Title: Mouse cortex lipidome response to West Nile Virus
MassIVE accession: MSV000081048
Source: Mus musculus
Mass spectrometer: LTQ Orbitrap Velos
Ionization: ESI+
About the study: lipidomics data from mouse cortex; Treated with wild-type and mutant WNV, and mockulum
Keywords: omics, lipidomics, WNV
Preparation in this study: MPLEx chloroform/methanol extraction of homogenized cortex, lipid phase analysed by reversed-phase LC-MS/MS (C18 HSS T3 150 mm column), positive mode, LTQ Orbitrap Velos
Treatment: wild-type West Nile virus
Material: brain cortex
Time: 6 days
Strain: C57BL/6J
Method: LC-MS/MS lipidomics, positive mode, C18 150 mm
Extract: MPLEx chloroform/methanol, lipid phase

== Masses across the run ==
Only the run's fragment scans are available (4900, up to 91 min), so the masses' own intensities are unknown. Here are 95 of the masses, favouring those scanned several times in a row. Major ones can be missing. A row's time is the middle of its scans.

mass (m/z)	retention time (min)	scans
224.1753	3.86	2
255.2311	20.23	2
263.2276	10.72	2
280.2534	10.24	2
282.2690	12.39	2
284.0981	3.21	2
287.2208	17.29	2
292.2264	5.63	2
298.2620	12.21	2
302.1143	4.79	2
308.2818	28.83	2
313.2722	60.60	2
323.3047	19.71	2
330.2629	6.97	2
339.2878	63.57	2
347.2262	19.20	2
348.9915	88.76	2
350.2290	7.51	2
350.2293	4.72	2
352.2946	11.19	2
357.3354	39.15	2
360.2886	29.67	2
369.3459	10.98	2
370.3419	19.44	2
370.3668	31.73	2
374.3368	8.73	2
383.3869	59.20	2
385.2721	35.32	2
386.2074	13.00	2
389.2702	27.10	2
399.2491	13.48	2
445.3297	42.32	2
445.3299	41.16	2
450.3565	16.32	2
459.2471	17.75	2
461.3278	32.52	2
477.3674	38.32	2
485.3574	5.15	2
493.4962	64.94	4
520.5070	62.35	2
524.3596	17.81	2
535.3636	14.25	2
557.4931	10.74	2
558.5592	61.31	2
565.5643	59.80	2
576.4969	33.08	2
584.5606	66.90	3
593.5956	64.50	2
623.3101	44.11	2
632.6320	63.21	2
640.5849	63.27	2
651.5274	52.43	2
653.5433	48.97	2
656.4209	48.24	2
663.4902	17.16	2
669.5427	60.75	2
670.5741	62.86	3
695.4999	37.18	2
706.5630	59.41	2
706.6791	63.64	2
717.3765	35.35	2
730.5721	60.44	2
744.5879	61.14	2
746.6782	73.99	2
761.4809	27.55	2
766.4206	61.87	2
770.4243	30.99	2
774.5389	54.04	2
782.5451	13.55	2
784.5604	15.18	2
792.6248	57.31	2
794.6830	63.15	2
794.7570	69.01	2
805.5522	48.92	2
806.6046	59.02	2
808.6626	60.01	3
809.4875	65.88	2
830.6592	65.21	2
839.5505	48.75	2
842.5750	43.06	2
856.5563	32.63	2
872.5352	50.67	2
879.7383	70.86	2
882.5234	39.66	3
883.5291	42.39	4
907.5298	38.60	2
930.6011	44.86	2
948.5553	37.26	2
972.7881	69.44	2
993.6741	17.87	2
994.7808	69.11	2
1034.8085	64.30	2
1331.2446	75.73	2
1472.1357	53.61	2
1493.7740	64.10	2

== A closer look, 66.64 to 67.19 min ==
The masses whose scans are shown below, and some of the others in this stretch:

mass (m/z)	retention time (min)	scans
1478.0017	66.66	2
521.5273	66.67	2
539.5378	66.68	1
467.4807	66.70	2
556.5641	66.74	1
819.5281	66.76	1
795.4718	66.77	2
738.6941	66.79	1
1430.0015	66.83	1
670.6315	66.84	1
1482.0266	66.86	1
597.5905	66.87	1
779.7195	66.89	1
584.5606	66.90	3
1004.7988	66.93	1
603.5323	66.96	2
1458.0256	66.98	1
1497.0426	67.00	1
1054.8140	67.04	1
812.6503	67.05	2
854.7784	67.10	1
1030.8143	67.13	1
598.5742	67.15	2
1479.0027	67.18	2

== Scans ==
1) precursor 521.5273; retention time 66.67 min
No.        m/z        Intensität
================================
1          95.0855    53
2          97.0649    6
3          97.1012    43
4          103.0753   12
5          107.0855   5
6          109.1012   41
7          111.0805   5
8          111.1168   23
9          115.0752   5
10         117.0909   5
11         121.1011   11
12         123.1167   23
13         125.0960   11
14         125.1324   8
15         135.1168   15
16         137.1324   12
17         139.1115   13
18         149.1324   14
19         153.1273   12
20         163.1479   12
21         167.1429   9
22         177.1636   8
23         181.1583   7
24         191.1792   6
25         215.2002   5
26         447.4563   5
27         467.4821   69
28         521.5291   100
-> Reads as inorganic or metal-containing ion. A better scan would help confirm this. (p = 0.78)

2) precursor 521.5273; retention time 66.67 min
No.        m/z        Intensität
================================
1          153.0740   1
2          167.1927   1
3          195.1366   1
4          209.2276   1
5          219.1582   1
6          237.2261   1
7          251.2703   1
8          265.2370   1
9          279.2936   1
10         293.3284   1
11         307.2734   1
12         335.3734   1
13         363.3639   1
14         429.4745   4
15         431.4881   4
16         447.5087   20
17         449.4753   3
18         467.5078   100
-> Reads as inorganic or metal-containing ion. A better scan would help confirm this. (p = 0.78)

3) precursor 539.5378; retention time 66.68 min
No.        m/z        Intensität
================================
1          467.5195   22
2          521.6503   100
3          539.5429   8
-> Tentative composition C35H71O3+. Another ion of the same compound would help confirm this. Much of the strong signal is not assigned to this ion.

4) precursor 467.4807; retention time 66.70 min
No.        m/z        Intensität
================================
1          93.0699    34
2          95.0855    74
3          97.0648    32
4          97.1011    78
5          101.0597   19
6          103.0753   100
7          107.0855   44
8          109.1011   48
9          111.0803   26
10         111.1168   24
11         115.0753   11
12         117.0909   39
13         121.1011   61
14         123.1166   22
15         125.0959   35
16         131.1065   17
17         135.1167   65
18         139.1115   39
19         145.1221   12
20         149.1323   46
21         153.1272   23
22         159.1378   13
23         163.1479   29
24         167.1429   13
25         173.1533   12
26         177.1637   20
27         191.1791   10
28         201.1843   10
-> Ion C31H63O2+, likely [M+H]+ of C31H62O2; structure open. (p = 0.76). Likely class: Fatty Acyls.
Peak assignments:
- 93.0699: C7H9+
- 95.0855: C7H11+
- 97.0648: C6H9O+
- 97.1011: C7H13+
- 101.0597: C5H9O2+
- 103.0753: C5H11O2+
- 107.0855: C8H11+
- 109.1011: C8H13+
- 111.0803: C7H11O+
- 111.1168: C8H15+
- 115.0753: C6H11O2+
- 117.0909: C6H13O2+
- 121.1011: C9H13+
- 123.1166: C9H15+
- 125.0959: C8H13O+
- 131.1065: C7H15O2+
- 135.1167: C10H15+
- 139.1115: C9H15O+
- 145.1221: C8H17O2+
- 149.1323: C11H17+
- 153.1272: C10H17O+
- 159.1378: C9H19O2+
- 163.1479: C12H19+
- 167.1429: C11H19O+
- 173.1533: C10H21O2+
- 177.1637: C13H21+
- 191.1791: C14H23+
- 201.1843: C12H25O2+
Candidates for C31H62O2 [M+H]+, with the chance of each:
- Methyl triacontanoate, CCCCCCCCCCCCCCCCCCCCCCCCCCCCCC(=O)OC, p=0.12
- none of these, p=0.88

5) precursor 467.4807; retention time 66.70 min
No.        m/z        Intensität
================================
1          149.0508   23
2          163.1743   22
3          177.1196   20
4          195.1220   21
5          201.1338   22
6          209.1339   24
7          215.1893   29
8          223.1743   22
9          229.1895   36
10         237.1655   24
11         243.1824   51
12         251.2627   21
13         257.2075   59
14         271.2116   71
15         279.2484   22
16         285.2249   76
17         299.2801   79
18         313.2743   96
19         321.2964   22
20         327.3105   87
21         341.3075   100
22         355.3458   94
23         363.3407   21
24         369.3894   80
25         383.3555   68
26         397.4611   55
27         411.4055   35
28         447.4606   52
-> Tentative composition C31H63O2+. A better scan would help confirm this. Much of the strong signal is not assigned to this ion.

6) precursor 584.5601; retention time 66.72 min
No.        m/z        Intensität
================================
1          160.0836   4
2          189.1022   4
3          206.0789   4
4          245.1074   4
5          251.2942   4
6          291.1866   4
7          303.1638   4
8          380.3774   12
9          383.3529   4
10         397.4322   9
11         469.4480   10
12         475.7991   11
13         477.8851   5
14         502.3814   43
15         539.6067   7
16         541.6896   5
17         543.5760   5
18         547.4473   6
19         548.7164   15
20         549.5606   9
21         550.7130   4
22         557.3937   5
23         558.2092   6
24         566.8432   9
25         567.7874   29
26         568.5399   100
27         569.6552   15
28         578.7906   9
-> Tentative composition C36H74NO4+. A better scan would help confirm this.

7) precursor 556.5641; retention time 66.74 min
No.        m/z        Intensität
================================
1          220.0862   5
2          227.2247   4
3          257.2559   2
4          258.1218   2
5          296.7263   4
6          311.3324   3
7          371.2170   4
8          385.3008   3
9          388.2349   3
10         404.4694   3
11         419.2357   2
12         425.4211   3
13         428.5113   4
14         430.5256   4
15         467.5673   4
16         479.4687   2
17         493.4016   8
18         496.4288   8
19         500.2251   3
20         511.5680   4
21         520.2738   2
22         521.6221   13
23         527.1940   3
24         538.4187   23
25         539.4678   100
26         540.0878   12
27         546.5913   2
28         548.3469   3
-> Tentative composition C35H74NO3+. Much of the strong signal is not assigned to this ion.

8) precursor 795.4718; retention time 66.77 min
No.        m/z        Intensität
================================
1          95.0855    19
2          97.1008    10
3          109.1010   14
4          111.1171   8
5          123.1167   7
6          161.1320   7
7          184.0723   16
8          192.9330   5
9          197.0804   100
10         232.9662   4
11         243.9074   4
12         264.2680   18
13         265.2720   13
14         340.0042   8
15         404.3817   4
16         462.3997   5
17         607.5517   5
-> Small ions: 161.1320 C12H17+, 123.1167 C9H15+, 111.1171 C8H15+, 109.1010 C8H13+, 97.1008 C7H13+, 95.0855 C7H11+.

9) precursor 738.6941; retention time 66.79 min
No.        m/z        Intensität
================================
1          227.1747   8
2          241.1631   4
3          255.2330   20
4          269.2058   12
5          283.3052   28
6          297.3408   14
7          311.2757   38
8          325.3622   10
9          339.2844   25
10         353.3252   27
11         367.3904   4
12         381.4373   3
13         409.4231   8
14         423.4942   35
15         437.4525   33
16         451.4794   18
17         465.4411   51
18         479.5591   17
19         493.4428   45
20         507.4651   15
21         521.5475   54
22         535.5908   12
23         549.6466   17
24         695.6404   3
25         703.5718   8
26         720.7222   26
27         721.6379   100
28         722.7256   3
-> Tentative composition C46H92NO5+.

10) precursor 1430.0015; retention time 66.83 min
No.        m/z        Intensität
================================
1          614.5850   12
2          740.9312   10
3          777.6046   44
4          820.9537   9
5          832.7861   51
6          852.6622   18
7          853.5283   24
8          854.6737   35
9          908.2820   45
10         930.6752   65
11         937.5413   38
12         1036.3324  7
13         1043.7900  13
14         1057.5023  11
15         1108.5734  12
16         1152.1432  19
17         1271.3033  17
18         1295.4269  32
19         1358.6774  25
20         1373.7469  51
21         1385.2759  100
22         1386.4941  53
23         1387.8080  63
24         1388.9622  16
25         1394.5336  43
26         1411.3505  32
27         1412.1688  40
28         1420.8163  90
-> Tentative composition C79H147O17P2+. Another ion of the same compound would help confirm this. Much of the strong signal is not assigned to this ion.

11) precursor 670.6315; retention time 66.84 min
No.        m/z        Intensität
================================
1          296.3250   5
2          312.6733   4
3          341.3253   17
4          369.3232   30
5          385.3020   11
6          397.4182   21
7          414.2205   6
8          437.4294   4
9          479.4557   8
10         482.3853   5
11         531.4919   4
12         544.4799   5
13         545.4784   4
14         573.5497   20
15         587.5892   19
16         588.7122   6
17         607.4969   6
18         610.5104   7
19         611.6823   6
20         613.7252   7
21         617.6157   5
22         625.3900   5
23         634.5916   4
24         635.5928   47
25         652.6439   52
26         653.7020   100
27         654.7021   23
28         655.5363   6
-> Tentative composition C41H84NO5+.

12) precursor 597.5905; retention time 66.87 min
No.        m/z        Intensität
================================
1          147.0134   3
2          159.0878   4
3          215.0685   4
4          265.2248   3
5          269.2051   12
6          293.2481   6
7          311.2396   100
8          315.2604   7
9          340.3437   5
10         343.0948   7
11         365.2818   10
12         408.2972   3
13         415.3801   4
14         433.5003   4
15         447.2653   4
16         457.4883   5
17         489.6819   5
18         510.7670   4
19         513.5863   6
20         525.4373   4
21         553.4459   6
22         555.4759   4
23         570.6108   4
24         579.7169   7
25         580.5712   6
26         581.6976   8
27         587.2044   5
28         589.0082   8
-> Tentative composition C37H77N2O3+. A better scan would help confirm this.

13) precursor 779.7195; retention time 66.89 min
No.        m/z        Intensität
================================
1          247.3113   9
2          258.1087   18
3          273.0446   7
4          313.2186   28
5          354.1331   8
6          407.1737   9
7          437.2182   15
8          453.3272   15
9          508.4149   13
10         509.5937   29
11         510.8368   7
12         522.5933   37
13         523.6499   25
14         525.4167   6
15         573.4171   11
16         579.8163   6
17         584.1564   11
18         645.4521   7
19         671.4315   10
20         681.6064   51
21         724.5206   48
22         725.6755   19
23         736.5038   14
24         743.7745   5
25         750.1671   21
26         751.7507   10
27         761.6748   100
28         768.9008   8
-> Tentative composition C48H95N2O5+. Another ion of the same compound would help confirm this.

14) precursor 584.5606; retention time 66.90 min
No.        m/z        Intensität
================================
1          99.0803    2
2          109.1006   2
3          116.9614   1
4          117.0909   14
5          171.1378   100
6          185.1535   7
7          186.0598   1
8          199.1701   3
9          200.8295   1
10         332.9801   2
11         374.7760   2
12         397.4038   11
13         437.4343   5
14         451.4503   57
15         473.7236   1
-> Tentatively FAHFA 36:0, CCCCCCCCCCCCCCCCCC(=O)OC(CCCCCCCCC)CCCCCCCC(=O)O or a related isomer (C36H70O4, [M+NH4]+). A better scan would help confirm this. (p = 0.54).
Peak assignments:
- 117.0909: C6H13O2+
- 171.1378: C10H19O2+
- 185.1535: C11H21O2+
- 397.4038: C26H53O2+
- 437.4343: C29H57O2+
- 451.4503: C30H59O2+

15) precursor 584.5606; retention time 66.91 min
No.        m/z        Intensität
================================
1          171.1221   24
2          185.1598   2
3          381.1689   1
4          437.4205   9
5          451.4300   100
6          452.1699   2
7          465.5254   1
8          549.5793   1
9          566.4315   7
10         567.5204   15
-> Tentative composition C36H74NO4+. A better scan would help confirm this. Much of the strong signal is not assigned to this ion.

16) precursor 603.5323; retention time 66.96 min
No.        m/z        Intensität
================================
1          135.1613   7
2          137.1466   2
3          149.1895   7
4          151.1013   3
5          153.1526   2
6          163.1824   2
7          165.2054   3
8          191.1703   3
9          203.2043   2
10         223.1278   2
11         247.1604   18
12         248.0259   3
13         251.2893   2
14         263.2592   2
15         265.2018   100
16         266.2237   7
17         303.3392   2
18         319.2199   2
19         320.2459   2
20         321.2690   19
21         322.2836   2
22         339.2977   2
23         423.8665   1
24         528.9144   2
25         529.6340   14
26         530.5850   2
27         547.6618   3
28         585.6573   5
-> Composition C39H71O4+; not identified further. A better scan would help confirm this.

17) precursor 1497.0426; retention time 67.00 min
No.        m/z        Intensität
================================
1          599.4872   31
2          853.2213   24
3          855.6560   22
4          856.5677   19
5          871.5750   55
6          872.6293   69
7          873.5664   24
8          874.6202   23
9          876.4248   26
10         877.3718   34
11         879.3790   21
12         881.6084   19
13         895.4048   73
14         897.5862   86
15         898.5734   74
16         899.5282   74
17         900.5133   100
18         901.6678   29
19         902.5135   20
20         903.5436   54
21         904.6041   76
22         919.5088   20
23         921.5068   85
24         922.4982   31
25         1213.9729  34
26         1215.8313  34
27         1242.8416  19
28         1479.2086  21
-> Tentative composition C81H153NNaO17P2+. Another ion of the same compound would help confirm this. Much of the strong signal is not assigned to this ion.

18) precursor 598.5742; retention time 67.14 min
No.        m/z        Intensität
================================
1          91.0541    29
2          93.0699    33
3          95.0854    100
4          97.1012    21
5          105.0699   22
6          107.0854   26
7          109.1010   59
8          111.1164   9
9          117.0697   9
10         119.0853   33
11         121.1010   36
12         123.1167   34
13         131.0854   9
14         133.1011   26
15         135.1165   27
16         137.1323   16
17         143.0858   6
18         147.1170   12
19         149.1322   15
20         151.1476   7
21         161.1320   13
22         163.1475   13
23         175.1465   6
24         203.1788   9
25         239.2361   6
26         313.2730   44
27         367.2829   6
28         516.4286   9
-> Tentative composition C37H76NO4+.
Peak assignments:
- 91.0541: C7H7+
- 93.0699: C7H9+
- 95.0854: C7H11+
- 97.1012: C7H13+
- 105.0699: C8H9+
- 107.0854: C8H11+
- 109.1010: C8H13+
- 111.1164: C8H15+
- 117.0697: C9H9+
- 119.0853: C9H11+
- 121.1010: C9H13+
- 123.1167: C9H15+
- 131.0854: C10H11+
- 133.1011: C10H13+
- 135.1165: C10H15+
- 137.1323: C10H17+
- 143.0858: C11H11+
- 147.1170: C11H15+
- 149.1322: C11H17+
- 151.1476: C11H19+
- 161.1320: C12H17+
- 163.1475: C12H19+
- 203.1788: C15H23+
- 239.2361: C16H31O+
- 313.2730: C19H37O3+

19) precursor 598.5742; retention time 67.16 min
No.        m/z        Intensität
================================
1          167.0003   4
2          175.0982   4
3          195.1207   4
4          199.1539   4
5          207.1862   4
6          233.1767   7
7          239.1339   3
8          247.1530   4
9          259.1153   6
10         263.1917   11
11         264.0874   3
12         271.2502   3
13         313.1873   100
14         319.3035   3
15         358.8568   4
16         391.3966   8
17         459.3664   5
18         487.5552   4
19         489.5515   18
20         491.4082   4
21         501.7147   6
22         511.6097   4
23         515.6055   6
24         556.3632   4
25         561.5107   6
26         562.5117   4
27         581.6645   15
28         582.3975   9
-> Tentative composition C37H76NO4+. A better scan would help confirm this.

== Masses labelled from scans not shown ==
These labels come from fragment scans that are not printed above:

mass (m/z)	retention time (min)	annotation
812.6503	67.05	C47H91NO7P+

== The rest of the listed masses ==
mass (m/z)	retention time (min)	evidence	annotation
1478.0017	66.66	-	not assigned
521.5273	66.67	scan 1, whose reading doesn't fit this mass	not assigned
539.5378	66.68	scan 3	tentatively C35H71O3+ (the spectrum may be mixed)
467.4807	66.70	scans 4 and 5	probably C31H62O2 [M+H]+
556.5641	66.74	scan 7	tentatively C35H74NO3+ (the spectrum may be mixed)
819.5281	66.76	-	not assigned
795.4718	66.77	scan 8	not assigned
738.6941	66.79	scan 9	tentatively C46H92NO5+
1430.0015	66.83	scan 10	tentatively C79H147O17P2+ (the spectrum may be mixed)
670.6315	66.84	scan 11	tentatively C41H84NO5+
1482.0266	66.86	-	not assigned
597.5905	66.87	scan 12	tentatively C37H77N2O3+
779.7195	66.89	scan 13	tentatively C48H95N2O5+
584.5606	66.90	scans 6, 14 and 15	tentatively FAHFA 36:0 or an isomer, C36H70O4 [M+NH4]+
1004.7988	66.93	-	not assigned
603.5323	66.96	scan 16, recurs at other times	probably C39H71O4+ (perhaps background, or a peak's tail)
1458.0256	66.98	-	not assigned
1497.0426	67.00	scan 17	tentatively C81H153NNaO17P2+ (the spectrum may be mixed)
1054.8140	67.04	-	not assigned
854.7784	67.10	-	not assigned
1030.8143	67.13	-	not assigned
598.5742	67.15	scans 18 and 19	tentatively C37H76NO4+
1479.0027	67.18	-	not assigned